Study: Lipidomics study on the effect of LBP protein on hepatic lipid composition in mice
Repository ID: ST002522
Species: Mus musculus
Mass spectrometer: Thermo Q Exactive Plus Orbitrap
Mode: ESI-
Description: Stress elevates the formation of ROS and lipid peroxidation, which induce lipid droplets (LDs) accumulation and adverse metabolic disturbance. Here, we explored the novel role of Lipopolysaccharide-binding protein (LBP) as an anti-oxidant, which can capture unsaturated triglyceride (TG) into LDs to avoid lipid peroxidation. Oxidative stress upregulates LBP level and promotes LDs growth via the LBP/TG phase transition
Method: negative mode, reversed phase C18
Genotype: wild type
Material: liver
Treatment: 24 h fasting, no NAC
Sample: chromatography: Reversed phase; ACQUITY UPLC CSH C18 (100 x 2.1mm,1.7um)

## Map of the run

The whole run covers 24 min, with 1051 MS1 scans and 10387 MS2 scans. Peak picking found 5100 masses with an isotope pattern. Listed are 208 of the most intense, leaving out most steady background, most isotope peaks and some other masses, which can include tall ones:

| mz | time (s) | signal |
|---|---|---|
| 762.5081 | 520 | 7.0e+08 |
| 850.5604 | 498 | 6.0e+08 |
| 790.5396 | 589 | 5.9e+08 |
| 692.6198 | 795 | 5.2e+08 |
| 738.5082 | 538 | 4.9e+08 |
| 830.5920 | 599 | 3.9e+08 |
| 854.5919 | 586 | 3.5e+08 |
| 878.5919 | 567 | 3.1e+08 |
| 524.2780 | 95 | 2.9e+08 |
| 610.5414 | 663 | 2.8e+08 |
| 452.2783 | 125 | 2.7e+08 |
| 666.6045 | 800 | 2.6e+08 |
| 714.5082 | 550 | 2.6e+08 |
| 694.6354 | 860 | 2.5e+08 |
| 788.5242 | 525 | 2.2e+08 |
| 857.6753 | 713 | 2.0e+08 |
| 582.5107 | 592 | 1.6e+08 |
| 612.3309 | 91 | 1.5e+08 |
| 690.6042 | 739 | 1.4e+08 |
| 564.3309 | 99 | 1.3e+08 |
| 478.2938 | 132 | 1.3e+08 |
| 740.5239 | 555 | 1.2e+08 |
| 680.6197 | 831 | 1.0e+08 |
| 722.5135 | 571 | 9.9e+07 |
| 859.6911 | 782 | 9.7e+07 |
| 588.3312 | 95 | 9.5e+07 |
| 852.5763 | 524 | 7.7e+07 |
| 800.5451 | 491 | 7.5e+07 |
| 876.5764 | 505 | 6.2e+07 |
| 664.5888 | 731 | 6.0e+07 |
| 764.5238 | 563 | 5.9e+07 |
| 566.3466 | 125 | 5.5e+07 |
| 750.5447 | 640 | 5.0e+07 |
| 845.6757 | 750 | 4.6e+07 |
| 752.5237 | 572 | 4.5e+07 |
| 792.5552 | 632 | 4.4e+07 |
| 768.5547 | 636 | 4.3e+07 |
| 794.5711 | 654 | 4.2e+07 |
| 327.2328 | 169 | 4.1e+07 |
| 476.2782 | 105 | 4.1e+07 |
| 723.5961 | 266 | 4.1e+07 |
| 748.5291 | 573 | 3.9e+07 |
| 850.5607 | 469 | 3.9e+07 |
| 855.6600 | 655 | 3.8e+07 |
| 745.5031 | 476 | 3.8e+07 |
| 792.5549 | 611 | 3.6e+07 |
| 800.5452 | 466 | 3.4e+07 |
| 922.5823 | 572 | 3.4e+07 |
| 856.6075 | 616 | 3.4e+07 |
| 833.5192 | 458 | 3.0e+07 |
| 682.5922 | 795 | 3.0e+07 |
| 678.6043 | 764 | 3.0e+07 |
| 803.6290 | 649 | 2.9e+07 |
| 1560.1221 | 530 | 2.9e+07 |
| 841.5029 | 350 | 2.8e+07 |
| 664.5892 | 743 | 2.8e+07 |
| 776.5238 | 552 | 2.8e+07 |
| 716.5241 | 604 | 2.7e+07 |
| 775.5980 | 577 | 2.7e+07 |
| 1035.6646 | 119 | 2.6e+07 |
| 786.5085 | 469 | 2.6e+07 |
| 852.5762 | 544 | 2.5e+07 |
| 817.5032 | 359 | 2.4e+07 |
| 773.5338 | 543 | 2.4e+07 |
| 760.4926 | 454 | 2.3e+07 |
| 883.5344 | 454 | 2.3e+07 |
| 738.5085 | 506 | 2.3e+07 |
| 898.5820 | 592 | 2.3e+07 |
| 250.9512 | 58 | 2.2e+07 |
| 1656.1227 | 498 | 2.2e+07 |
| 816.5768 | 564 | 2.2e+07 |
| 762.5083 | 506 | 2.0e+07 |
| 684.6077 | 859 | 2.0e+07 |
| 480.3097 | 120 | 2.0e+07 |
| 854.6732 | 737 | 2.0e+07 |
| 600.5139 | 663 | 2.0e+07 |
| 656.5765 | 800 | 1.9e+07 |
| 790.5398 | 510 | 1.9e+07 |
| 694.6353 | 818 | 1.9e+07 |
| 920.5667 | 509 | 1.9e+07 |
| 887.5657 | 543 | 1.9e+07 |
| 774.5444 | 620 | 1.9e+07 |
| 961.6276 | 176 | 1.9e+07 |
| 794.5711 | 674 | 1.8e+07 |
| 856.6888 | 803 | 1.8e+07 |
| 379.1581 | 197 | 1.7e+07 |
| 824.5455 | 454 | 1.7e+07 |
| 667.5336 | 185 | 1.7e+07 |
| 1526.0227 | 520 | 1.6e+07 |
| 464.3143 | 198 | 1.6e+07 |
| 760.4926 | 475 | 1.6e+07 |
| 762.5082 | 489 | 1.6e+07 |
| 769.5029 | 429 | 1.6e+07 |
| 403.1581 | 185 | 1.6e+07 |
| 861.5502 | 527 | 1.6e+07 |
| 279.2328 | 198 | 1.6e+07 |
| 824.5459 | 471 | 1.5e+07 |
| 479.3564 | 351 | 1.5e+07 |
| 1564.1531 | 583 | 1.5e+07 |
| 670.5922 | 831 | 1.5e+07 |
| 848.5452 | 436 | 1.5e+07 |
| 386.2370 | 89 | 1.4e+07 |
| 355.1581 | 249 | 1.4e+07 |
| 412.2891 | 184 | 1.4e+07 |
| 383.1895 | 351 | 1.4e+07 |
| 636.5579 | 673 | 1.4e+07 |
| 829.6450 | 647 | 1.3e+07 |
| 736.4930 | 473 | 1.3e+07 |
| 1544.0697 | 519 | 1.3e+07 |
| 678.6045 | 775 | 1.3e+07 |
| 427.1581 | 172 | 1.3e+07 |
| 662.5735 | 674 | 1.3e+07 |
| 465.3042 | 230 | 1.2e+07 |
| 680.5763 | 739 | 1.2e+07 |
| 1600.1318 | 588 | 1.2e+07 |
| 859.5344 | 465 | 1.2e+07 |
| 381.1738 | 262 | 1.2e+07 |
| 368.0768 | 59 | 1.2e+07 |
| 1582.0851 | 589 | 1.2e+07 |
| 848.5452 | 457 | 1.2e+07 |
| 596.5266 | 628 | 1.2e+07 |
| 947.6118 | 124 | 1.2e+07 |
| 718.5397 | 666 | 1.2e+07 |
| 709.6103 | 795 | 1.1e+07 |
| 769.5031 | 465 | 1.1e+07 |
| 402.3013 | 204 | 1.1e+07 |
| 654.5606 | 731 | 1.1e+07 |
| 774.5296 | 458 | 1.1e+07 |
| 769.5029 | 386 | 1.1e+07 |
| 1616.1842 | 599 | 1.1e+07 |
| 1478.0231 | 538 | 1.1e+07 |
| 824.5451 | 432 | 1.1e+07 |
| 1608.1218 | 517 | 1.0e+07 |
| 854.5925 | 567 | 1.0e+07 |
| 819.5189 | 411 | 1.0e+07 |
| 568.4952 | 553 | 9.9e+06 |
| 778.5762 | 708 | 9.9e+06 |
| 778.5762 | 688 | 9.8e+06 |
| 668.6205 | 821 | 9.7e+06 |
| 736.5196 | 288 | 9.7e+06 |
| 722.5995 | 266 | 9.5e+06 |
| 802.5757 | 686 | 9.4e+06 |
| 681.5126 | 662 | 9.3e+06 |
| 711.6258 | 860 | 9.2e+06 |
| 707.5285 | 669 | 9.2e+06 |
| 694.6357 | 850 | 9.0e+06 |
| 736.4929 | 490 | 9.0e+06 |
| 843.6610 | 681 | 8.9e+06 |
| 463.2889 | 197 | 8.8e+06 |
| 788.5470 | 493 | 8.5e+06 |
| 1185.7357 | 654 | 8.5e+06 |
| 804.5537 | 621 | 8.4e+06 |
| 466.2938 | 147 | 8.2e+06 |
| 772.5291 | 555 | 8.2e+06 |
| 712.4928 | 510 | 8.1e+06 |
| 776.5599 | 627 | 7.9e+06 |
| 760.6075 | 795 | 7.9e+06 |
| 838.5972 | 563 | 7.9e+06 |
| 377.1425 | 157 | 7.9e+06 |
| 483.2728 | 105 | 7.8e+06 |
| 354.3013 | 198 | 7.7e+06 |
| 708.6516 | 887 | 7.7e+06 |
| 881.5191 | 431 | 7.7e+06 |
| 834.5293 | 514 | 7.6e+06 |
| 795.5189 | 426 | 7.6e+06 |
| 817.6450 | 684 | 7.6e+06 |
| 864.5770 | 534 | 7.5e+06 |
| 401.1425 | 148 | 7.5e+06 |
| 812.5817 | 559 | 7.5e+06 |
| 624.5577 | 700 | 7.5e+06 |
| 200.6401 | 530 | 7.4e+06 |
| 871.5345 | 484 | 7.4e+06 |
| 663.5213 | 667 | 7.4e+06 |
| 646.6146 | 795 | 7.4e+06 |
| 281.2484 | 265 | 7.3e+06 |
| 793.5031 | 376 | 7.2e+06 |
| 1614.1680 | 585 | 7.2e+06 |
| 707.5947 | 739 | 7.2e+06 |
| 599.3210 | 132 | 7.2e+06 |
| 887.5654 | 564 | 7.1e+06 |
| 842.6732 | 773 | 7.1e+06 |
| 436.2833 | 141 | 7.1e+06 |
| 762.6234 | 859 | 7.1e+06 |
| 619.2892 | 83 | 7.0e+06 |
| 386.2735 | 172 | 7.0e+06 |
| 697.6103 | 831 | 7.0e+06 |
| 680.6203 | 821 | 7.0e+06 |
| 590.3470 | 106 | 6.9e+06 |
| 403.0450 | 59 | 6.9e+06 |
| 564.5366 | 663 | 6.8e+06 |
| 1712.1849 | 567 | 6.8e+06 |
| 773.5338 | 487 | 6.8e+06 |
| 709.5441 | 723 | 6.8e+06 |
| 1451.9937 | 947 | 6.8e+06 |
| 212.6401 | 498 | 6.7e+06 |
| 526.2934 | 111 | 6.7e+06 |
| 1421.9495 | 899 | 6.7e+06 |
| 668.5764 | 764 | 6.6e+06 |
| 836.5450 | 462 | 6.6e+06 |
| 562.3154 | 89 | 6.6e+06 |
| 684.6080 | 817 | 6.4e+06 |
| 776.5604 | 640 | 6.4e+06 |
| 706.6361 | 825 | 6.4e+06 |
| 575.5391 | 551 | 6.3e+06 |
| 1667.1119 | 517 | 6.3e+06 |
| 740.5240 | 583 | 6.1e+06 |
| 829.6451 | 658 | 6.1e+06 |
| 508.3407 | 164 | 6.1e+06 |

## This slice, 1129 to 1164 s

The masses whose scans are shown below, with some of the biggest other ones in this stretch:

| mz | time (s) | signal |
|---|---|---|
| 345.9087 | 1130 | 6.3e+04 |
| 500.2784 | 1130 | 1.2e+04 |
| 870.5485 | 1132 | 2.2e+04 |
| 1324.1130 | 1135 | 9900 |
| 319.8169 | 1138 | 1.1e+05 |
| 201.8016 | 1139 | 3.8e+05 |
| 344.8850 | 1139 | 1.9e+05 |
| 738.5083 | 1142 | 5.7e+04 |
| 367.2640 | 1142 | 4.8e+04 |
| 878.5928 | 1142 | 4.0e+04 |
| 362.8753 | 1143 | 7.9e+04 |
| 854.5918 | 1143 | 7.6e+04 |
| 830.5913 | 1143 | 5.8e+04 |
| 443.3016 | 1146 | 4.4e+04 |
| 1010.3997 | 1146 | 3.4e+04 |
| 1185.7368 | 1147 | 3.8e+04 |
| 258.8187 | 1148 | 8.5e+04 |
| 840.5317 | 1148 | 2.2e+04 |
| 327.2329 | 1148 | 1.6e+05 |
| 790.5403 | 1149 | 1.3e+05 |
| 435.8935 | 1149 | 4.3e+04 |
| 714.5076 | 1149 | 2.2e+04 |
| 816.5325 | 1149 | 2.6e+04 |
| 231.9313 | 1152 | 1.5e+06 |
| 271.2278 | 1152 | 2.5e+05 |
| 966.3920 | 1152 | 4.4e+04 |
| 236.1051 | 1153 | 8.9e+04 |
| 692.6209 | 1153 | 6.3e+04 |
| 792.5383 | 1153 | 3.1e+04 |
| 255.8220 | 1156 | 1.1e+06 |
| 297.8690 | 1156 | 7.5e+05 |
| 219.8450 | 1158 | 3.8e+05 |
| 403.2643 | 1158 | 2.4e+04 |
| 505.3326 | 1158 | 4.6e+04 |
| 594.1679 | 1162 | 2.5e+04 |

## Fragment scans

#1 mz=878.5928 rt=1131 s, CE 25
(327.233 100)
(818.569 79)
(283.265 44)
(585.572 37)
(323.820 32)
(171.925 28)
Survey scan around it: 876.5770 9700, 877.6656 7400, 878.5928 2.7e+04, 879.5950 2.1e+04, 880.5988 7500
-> phosphatidylcholine; PC 18:0_22:6; C48H84NO8P; [M+HCOO]-.

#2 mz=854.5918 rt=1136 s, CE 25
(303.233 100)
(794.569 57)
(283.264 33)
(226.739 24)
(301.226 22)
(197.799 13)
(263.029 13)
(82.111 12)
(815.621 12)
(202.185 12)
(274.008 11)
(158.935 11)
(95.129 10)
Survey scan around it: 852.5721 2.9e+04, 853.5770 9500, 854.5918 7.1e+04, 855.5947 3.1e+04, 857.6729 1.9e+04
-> [M+HCOO]- of PC 18:0_20:4, C46H84NO8P (rule-based lipid annotation).

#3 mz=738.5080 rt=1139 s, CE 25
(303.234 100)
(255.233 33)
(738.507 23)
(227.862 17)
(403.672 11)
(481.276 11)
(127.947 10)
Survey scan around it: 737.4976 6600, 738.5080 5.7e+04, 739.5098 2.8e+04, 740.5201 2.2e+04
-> Likely formula C41H74NO8P ([M-H]-, ion C41H73NO8P-). Class: Glycerophospholipids.

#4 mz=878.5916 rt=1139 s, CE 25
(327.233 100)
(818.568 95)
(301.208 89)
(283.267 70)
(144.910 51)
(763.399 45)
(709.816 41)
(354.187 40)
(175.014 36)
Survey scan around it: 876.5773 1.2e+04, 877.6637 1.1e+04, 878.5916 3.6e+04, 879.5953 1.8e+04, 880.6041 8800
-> [M+HCOO]- of PC 40:6, C48H84NO8P.

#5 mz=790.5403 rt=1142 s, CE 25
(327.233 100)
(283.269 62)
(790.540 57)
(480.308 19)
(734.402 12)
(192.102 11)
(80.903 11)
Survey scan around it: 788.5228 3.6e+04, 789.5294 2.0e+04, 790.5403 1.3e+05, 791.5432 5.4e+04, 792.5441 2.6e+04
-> Likely formula C45H78NO8P ([M-H]-, ion C45H77NO8P-). Class: Glycerophospholipids.

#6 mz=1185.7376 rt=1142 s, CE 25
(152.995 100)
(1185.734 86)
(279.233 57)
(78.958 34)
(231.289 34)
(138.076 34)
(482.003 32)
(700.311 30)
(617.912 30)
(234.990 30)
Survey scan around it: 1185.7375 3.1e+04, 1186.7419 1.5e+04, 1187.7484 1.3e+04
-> Best ion formula, uncertain: C63H111O16P2-. A better scan would help confirm this.

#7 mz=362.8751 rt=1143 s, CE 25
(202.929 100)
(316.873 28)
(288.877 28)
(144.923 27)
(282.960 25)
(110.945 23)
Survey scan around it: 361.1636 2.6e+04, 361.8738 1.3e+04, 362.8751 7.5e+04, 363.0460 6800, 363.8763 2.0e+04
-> Likely inorganic or metal-containing ion.

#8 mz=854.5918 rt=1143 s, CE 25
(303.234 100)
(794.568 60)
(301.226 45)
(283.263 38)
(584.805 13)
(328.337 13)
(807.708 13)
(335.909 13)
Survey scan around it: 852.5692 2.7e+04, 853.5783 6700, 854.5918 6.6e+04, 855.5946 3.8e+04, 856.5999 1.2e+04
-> Level 3: PC 18:0_20:4 | C46H84NO8P | [M+HCOO]-.

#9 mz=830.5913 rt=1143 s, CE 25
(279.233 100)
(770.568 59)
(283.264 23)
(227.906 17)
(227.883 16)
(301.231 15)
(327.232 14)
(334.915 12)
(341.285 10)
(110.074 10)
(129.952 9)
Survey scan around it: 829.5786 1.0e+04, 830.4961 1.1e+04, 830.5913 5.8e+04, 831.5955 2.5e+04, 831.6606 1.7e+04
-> Lipid: PC 18:0_18:2 (C44H84NO8P, [M+HCOO]-).

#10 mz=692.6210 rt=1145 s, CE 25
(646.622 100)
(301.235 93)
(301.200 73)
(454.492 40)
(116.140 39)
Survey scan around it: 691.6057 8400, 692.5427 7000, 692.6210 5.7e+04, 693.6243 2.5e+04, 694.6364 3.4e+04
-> Best ion formula, uncertain: C43H82NO5-.

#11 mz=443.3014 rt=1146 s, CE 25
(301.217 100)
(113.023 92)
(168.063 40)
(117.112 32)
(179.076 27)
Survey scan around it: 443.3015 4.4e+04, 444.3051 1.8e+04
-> Best ion formula, uncertain: C24H43O7-. A better scan would help confirm this. Much of the strong signal is not assigned to this ion.

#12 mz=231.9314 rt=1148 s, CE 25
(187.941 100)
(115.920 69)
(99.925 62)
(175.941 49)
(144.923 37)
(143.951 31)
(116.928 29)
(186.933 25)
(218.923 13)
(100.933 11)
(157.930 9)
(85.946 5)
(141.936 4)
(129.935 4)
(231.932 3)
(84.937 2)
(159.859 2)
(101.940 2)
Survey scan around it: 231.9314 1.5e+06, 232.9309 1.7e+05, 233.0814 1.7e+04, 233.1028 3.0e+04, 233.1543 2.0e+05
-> Likely inorganic or metal-containing ion.

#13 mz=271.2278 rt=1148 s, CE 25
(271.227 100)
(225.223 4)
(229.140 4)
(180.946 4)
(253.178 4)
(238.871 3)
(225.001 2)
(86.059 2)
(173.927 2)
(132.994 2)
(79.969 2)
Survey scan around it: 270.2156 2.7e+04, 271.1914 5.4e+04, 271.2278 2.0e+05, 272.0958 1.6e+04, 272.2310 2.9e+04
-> Losses from the precursor: CH2O2 to 225.223. Composition C16H31O3-; not identified further.

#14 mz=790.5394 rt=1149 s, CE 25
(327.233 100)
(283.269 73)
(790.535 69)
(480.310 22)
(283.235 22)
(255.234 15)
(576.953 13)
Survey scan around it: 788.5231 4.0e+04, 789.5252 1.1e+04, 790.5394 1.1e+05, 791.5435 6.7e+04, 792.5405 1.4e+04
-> Likely formula C45H78NO8P ([M-H]-, ion C45H77NO8P-).

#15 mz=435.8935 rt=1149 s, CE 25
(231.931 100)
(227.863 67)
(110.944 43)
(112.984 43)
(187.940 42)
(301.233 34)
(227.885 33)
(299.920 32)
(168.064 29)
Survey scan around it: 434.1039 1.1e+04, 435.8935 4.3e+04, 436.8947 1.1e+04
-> Likely inorganic or metal-containing ion.

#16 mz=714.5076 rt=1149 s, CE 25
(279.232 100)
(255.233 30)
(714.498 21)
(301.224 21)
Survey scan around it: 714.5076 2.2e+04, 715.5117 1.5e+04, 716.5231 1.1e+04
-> Likely formula C39H74NO8P ([M-H]-, ion C39H73NO8P-). Class: Glycerophospholipids.

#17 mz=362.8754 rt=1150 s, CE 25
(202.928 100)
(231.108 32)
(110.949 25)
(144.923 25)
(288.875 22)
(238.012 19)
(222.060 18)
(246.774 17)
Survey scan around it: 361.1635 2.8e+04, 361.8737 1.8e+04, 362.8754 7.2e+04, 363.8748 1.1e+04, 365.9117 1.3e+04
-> Likely inorganic or metal-containing ion.

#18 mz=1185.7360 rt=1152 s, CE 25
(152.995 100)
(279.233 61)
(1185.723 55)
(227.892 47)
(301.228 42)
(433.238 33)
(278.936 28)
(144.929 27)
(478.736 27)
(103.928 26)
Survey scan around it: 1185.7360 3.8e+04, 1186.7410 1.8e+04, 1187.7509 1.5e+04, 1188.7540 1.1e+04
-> Best ion formula, uncertain: C63H111O16P2-. A better scan would help confirm this.

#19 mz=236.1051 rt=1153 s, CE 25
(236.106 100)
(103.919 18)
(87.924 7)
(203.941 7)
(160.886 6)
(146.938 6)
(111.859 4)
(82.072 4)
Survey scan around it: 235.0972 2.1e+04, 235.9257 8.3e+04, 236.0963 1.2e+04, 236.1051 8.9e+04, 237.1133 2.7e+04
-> Likely inorganic or metal-containing ion. A better scan would help confirm this. The spectrum may be mixed.

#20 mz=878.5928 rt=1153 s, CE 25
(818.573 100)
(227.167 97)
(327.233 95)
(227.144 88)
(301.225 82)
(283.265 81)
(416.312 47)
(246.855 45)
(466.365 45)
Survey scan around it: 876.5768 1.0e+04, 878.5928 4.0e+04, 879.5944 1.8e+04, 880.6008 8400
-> Level 3: PC 18:0_22:6 | C48H84NO8P | [M+HCOO]-.

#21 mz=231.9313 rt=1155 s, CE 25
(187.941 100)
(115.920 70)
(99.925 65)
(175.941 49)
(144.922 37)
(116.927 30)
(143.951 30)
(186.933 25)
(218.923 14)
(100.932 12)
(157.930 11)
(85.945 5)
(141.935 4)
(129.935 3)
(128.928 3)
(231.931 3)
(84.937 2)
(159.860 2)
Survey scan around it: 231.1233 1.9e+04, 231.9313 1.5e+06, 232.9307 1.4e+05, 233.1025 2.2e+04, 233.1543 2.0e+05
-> Likely inorganic or metal-containing ion.

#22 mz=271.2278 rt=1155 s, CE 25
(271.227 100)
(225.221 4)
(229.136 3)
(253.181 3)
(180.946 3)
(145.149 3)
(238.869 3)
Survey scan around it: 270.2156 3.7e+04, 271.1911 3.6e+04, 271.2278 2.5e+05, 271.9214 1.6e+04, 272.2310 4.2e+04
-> Losses from the precursor: CH2O2 to 225.221. Composition C16H31O3-; not identified further.

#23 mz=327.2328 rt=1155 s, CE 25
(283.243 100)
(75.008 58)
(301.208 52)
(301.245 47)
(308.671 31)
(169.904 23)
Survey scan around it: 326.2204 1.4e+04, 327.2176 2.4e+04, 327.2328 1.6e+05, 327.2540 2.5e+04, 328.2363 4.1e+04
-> Losses from the precursor: CO2 to 283.243. Best ion formula, uncertain: C22H31O2-. A better scan would help confirm this.

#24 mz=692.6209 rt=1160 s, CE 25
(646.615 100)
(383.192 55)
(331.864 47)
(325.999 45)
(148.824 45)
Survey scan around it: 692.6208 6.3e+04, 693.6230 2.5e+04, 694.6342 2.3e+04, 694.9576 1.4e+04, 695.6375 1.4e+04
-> Losses from the precursor: CH2O2 to 646.615. Best ion formula, uncertain: C43H82NO5-. Much of the strong signal is not assigned to this ion.

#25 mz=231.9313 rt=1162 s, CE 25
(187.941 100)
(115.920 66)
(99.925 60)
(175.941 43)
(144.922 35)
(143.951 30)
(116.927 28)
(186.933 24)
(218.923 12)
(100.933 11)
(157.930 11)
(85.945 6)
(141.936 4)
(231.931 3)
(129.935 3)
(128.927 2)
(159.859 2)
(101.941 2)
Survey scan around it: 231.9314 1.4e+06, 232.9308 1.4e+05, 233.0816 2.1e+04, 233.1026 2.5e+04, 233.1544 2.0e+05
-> Likely inorganic or metal-containing ion.

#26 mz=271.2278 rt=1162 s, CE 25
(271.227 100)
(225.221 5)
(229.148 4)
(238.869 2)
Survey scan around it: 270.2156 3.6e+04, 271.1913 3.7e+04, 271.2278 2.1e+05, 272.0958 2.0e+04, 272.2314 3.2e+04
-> Composition C16H31O3-; not identified further.

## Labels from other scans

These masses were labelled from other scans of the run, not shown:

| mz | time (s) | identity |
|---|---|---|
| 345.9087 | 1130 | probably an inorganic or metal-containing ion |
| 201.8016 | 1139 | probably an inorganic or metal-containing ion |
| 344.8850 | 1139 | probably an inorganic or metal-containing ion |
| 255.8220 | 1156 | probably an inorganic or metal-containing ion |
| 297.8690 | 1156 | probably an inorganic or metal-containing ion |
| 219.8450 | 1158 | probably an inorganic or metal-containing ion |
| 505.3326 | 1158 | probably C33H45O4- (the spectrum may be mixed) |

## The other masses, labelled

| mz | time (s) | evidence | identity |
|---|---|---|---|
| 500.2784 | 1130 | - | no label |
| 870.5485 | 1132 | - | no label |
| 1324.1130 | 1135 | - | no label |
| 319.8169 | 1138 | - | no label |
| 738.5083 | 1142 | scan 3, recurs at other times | probably C41H74NO8P [M-H]- (perhaps background, or a peak's tail) |
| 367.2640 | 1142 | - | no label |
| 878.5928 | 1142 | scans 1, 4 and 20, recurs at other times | PC 18:0_22:6, C48H84NO8P [M+HCOO]- (perhaps background, or a peak's tail) |
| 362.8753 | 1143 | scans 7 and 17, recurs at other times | probably an inorganic or metal-containing ion (perhaps background, or a peak's tail) |
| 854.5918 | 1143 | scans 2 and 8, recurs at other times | PC 18:0_20:4, C46H84NO8P [M+HCOO]- (perhaps background, or a peak's tail) |
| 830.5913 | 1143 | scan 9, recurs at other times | PC 18:0_18:2, C44H84NO8P [M+HCOO]- (perhaps background, or a peak's tail) |
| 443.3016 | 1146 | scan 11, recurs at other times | tentatively C24H43O7- (the spectrum may be mixed) (perhaps background, or a peak's tail) |
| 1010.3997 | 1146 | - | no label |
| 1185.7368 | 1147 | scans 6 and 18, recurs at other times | tentatively C63H111O16P2- (perhaps background, or a peak's tail) |
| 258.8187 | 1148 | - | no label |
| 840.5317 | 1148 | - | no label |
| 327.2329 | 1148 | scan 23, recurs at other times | tentatively C22H31O2- (perhaps background, or a peak's tail) |
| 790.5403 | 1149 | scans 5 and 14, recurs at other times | probably C45H78NO8P [M-H]- (perhaps background, or a peak's tail) |
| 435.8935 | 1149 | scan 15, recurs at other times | probably an inorganic or metal-containing ion (perhaps background, or a peak's tail) |
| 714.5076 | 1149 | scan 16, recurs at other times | probably C39H74NO8P [M-H]- (perhaps background, or a peak's tail) |
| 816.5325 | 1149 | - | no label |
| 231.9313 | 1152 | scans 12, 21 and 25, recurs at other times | probably an inorganic or metal-containing ion (perhaps background, or a peak's tail) |
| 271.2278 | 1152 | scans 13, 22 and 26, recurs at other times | probably C16H31O3- (perhaps background, or a peak's tail) |
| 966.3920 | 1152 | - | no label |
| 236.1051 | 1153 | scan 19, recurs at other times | probably an inorganic or metal-containing ion (perhaps background, or a peak's tail) |
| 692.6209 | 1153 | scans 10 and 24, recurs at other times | tentatively C43H82NO5- (perhaps background, or a peak's tail) |
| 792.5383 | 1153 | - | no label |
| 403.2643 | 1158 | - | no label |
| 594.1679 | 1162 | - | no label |